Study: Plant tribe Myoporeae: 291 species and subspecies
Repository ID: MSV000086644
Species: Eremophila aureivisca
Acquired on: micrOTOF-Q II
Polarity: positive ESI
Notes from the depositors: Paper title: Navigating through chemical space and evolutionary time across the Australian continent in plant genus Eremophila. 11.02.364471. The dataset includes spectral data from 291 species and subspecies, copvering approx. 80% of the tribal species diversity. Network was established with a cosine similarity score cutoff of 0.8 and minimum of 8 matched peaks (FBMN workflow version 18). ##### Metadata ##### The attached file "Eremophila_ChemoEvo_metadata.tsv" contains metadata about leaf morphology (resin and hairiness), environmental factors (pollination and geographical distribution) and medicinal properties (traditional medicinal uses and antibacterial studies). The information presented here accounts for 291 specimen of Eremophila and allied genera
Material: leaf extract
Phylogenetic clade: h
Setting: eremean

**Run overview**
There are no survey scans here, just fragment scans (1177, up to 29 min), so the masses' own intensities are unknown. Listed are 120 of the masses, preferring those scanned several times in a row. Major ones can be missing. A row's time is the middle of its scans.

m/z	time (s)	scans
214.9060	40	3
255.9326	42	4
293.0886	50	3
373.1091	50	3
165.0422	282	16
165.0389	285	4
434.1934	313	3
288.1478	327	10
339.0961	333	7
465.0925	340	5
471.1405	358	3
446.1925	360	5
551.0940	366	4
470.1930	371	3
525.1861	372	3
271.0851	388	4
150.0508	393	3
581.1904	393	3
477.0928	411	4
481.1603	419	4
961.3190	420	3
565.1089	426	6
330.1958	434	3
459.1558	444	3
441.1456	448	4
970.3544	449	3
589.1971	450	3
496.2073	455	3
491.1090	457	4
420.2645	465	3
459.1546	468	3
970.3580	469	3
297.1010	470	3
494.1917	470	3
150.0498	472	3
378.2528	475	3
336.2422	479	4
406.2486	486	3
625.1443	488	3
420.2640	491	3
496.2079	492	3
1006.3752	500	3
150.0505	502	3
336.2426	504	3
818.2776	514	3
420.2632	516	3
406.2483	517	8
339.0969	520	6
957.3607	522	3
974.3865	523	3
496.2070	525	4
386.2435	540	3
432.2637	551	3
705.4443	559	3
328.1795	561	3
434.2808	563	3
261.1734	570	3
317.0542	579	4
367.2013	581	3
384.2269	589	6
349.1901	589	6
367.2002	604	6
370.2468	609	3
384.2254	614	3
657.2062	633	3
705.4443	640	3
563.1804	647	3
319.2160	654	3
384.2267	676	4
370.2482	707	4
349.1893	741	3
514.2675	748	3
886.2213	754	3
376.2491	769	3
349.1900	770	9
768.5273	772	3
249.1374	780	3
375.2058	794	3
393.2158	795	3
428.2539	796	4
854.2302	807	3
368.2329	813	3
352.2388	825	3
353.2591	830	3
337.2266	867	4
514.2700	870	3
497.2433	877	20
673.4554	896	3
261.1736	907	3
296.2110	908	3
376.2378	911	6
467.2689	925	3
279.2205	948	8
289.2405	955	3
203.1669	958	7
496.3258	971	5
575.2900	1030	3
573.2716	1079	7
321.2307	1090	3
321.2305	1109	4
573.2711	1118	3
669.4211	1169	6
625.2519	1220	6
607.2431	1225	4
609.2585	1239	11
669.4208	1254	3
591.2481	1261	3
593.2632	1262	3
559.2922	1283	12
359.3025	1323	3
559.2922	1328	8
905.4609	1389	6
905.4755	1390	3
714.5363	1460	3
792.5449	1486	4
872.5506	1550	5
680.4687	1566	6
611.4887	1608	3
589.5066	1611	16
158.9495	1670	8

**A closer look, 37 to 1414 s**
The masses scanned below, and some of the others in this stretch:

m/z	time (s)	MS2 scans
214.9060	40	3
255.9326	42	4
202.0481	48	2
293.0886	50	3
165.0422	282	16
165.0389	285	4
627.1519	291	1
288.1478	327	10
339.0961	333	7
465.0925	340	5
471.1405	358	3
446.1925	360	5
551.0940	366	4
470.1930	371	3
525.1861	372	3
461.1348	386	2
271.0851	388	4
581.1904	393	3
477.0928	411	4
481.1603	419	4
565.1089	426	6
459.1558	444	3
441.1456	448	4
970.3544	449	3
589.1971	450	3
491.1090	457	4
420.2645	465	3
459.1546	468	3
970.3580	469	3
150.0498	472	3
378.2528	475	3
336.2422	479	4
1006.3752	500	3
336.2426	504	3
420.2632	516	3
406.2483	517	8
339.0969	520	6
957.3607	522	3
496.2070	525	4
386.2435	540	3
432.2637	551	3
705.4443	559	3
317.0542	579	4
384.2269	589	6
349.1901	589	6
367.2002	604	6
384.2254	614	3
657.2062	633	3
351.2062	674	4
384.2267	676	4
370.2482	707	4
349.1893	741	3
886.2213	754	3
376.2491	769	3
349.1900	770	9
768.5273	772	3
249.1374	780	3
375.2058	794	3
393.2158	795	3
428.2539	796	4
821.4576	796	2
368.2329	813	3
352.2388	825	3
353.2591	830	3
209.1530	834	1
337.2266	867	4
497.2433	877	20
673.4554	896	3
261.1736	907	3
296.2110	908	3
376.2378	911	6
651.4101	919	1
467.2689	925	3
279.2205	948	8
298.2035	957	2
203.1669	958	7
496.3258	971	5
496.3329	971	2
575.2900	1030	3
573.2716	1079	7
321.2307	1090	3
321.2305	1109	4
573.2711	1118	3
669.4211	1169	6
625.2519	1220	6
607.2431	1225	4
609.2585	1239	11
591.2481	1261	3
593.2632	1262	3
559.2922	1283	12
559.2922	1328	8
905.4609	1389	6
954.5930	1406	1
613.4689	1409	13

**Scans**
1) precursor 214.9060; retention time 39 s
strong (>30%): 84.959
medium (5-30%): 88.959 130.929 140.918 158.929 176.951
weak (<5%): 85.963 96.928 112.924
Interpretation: Likely inorganic or metal-containing ion.

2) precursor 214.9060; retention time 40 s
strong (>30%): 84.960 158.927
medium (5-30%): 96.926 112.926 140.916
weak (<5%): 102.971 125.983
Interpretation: Likely inorganic or metal-containing ion.

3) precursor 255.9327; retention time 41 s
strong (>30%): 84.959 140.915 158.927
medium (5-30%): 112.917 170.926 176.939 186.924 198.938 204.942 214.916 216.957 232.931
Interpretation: Likely inorganic or metal-containing ion.

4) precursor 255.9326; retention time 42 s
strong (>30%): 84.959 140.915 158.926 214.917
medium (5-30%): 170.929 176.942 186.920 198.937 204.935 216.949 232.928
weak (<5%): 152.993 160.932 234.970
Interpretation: Likely inorganic or metal-containing ion.

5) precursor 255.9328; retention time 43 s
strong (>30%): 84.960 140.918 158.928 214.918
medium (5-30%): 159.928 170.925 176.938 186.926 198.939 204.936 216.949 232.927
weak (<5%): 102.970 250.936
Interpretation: Likely inorganic or metal-containing ion.

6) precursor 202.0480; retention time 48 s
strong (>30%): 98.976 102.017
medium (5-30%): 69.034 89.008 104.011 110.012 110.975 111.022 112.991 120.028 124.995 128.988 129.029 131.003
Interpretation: Reads as calcium adduct ion (CaC6H14N2OS+).

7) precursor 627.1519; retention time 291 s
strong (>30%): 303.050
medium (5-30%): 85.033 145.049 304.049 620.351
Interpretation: Mass differences fit C12H20O10 to 303.050. Tentatively q-Gal-glu, O=c1c(OC2OC(CO)C(O)C(O)C2O)c(-c2ccc(O)c(O)c2)oc2cc(OC3OC(CO)C(O)C(O)C3O)cc(O)c12 or a related isomer (C27H30O17, [M+H]+).
Candidates for C27H30O17 [M+H]+, with the chance of each: 0.26 q-Gal-glu, O=c1c(OC2OC(CO)C(O)C(O)C2O)c(-c2ccc(O)c(O)c2)oc2cc(OC3OC(CO)C(O)C(O)C3O)cc(O)c12; 0.04 Quercetin 3-O-sophoroside, O=c1c(OC2OC(CO)C(O)C(O)C2OC2OC(CO)C(O)C(O)C2O)c(-c2ccc(O)c(O)c2)oc2cc(O)cc(O)c12; 0.03 Quercetin-3,4'-O-di-beta-glucoside, O=c1c(OC2OC(CO)C(O)C(O)C2O)c(-c2ccc(OC3OC(CO)C(O)C(O)C3O)c(O)c2)oc2cc(O)cc(O)c12; 0.03 O=c1c(OC2OC(CO)C(OC3OC(CO)C(O)C(O)C3O)C(O)C2O)c(-c2ccc(O)c(O)c2)oc2cc(O)cc(O)c12; 0.64 none of these

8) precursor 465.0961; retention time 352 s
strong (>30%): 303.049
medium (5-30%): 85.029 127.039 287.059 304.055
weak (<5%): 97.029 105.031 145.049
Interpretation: Composition C21H21O12+; not identified further.

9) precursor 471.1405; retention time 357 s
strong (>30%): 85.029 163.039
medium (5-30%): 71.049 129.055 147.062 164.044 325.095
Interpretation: Likely metal adduct ion.

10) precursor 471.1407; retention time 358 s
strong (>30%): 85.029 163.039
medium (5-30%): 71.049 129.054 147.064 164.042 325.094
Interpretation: Likely metal adduct ion.

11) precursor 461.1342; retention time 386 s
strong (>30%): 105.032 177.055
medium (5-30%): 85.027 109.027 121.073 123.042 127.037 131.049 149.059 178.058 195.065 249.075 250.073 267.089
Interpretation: C19H25O13+; most likely C19H24O13 as [M+H]+. No structure assigned.

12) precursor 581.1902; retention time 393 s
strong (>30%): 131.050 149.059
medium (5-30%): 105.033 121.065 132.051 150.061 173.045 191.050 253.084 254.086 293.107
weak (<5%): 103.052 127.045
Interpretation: Best ion formula, uncertain: C27H33O14+. A better scan would help confirm this.

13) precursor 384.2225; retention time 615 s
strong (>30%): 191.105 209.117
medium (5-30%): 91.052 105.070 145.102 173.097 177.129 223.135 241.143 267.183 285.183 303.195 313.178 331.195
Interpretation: Best ion formula, uncertain: C16H34NO9+. This spectrum alone may not be enough to confirm it.

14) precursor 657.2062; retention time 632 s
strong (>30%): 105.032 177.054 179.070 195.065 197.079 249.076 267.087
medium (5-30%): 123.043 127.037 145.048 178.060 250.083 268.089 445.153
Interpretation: C29H37O17+; most likely C29H36O17 as [M+H]+. No structure assigned.

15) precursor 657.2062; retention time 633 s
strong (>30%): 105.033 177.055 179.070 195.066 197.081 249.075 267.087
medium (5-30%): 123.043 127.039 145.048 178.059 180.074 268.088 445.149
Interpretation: C29H37O17+; most likely C29H36O17 as [M+H]+. No structure assigned.

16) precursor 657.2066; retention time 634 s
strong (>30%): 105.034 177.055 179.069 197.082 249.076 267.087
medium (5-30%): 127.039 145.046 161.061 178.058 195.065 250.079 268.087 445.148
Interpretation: C29H37O17+; most likely C29H36O17 as [M+H]+. No structure assigned.

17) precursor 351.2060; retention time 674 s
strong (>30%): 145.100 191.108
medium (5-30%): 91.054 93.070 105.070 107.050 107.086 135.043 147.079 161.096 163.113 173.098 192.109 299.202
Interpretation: Best ion formula, uncertain: C22H27N2O2+. A better scan would help confirm this.

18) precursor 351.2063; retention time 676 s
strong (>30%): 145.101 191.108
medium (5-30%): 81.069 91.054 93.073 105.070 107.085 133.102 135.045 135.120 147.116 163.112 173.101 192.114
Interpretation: Best ion formula, uncertain: C22H27N2O2+. A better scan would help confirm this.

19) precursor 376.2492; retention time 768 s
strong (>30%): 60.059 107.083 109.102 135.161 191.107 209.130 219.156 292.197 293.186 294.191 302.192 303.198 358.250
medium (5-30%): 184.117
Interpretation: Best ion formula, uncertain: C22H34NO4+. A better scan would help confirm this.

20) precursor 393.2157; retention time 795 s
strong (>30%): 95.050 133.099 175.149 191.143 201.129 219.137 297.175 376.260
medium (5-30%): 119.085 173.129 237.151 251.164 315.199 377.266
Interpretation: Best ion formula, uncertain: C24H29N2O3+. This spectrum alone may not be enough to confirm it.
Candidates for C24H28N2O3 [M+H]+, with the chance of each: 0.38 Alternarizine A, CC(C)=CCOc1ccc(CC2NC(=O)C(Cc3ccccc3)N(C)C2=O)cc1; 0.62 none of these

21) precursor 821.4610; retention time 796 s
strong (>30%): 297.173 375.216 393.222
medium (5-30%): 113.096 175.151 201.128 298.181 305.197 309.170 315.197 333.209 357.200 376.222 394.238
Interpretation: Best ion formula, uncertain: C44H69O14+.

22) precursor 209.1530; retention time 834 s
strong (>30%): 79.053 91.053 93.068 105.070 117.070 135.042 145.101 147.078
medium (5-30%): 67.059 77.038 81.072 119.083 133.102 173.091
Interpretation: Composition C13H21O2+; not identified further.

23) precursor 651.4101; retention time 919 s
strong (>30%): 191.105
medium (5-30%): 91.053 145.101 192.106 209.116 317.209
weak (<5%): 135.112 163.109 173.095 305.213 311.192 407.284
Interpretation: Best ion formula, uncertain: C36H59O10+.

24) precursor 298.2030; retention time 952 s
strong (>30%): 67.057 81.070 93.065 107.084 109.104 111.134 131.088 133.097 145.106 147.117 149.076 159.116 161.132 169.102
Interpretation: Best ion formula, uncertain: C16H28NO4+.

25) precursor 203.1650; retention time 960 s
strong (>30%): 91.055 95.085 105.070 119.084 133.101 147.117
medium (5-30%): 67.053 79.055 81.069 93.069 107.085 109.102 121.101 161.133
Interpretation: Composition C11H23O3+; not identified further.

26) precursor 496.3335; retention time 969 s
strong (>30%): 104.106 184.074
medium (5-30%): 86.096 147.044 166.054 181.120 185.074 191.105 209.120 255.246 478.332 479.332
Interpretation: Composition C24H51NO7P+; not identified further.

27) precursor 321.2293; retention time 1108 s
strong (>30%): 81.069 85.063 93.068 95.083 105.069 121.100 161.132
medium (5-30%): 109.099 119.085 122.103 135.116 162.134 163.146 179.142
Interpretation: Best ion formula, uncertain: C16H33O6+. This spectrum alone may not be enough to confirm it.

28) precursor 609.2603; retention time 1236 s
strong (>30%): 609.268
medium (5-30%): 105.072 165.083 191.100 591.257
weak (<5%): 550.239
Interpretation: Best ion formula, uncertain: C32H42NaO10+. A better scan would help confirm this.

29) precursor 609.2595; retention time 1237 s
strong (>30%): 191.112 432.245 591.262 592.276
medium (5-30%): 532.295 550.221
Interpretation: Best ion formula, uncertain: C32H42NaO10+. A better scan would help confirm this.

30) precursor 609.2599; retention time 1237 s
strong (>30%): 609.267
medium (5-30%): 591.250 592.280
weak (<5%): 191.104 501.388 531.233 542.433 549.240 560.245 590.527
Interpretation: Mass differences fit H2O to 591.250, C2H4O2 to 549.240. Best ion formula, uncertain: C32H42NaO10+. A better scan would help confirm this.

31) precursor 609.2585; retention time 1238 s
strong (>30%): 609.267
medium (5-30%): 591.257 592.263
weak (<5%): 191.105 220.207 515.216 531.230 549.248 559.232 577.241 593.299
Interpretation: Best ion formula, uncertain: C32H42NaO10+. A better scan would help confirm this.

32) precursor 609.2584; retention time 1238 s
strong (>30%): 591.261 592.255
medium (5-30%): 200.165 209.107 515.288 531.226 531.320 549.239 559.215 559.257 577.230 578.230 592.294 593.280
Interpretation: Best ion formula, uncertain: C32H42NaO10+. A better scan would help confirm this.

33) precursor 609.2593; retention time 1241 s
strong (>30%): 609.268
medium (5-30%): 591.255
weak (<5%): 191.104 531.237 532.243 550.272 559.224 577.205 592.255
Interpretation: Mass differences fit H2O to 591.255. Best ion formula, uncertain: C32H42NaO10+. A better scan would help confirm this.

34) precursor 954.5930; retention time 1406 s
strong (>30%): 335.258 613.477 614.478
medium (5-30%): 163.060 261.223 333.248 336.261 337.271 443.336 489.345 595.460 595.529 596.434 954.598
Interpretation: Best ion formula, uncertain: C51H89NO13P+. A better scan would help confirm this.

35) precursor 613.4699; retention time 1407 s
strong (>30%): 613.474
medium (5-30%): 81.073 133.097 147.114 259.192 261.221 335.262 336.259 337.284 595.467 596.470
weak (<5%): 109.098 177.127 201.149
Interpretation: Best ion formula, uncertain: C35H65O8+. A better scan would help confirm this.

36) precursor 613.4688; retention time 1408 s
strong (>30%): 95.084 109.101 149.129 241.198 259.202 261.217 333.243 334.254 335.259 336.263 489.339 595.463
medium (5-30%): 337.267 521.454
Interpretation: Mass differences fit H2O to 595.463. Best ion formula, uncertain: C35H65O8+. A better scan would help confirm this.

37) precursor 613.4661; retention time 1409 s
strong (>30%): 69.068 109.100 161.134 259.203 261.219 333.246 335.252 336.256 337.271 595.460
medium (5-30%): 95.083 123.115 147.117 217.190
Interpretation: Mass differences fit H2O to 595.460. Best ion formula, uncertain: C35H65O8+.

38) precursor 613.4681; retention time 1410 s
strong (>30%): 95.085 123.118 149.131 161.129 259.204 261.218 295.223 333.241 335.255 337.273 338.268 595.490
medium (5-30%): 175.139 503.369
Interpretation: Best ion formula, uncertain: C35H65O8+. A better scan would help confirm this.
Candidates for C35H64O8 [M+H]+, with the chance of each: 0.24 Annomuricin B, CCCCCCCCCCCCC(O)C1CCC(C(O)CCCC(O)C(O)CCCCCC(O)CC2=CC(C)OC2=O)O1; 0.12 CCCCCCCCCCCCC(O)C1CCC(C(O)CCCCC(O)CCCCCC(O)CC2=CC(C)(O)OC2=O)O1; 0.03 CCCCCCCCC(O)C(O)CCC(O)C1CCC(C(O)CCCCCCCCCCC(O)CC2=CC(C)OC2=O)O1; 0.61 none of these

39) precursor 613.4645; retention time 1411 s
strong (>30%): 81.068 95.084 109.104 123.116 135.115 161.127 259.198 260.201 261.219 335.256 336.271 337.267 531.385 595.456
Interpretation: Mass differences fit H2O to 595.456. Best ion formula, uncertain: C35H65O8+. A better scan would help confirm this.
Candidates for C35H64O8 [M+H]+, with the chance of each: 0.28 Annomuricin B, CCCCCCCCCCCCC(O)C1CCC(C(O)CCCC(O)C(O)CCCCCC(O)CC2=CC(C)OC2=O)O1; 0.72 none of these

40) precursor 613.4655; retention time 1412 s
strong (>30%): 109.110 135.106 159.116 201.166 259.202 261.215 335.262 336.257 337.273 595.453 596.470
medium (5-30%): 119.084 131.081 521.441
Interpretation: Mass differences fit H2O to 595.453. Best ion formula, uncertain: C35H65O8+. A better scan would help confirm this.

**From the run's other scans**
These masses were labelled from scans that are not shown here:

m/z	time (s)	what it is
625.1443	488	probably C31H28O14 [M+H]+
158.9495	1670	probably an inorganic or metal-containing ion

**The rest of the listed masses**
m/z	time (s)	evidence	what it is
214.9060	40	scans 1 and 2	probably an inorganic or metal-containing ion
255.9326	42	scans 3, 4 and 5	probably an inorganic or metal-containing ion
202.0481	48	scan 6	probably a calcium adduct ion
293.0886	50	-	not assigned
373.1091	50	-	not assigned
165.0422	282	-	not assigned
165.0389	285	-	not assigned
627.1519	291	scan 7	tentatively q-Gal-glu or an isomer, C27H30O17 [M+H]+
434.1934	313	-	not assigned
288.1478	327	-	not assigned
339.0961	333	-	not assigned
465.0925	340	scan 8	C21H21O12+
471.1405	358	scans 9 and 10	probably a metal adduct ion
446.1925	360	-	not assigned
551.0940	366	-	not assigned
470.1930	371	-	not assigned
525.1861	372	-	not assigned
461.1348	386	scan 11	probably C19H24O13 [M+H]+
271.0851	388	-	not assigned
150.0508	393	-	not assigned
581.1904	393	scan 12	tentatively C27H33O14+
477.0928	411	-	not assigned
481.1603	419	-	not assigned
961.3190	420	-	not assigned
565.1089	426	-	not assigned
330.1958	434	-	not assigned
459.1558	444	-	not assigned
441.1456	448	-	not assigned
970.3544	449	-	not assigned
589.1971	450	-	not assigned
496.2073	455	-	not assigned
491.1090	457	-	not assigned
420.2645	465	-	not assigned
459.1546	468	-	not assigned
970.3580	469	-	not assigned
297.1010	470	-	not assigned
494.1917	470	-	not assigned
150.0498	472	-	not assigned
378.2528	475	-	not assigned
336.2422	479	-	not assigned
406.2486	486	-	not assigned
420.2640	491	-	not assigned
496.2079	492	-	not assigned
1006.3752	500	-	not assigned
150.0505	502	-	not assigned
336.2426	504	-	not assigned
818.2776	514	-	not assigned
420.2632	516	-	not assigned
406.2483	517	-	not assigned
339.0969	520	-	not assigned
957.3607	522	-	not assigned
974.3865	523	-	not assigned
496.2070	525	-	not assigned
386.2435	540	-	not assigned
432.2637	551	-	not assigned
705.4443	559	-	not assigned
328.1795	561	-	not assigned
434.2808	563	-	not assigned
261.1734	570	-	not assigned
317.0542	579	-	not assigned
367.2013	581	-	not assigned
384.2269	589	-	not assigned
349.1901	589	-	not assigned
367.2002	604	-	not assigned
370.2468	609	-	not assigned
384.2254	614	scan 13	tentatively C16H34NO9+
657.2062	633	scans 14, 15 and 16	probably C29H36O17 [M+H]+
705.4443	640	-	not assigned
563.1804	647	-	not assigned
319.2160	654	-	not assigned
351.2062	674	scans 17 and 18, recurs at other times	tentatively C22H27N2O2+ (perhaps background, or a peak's tail)
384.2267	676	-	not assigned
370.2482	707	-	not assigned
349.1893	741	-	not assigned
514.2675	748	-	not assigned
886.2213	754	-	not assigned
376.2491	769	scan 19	tentatively C22H34NO4+
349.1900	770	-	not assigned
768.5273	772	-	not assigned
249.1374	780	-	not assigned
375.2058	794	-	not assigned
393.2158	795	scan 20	tentatively C24H29N2O3+
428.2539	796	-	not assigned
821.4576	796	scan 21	tentatively C44H69O14+
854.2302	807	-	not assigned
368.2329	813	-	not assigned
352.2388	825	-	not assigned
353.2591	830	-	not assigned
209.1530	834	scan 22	C13H21O2+
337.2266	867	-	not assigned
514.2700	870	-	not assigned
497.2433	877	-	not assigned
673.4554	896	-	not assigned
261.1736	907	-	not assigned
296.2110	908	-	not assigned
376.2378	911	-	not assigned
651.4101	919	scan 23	tentatively C36H59O10+
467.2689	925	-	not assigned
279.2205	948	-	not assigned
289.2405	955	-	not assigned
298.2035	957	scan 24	tentatively C16H28NO4+
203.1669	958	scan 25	C11H23O3+
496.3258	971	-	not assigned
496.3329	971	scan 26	C24H51NO7P+
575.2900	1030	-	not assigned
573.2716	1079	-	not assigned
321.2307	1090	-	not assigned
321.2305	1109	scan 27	tentatively C16H33O6+
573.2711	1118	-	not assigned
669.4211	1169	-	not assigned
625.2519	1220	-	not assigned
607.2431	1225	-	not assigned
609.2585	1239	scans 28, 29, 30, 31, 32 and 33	tentatively C32H42NaO10+
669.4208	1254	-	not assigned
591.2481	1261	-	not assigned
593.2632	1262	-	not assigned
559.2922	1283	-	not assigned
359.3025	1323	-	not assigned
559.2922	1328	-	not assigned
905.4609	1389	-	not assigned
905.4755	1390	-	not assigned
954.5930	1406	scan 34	tentatively C51H89NO13P+
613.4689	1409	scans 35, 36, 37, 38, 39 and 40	tentatively C35H65O8+
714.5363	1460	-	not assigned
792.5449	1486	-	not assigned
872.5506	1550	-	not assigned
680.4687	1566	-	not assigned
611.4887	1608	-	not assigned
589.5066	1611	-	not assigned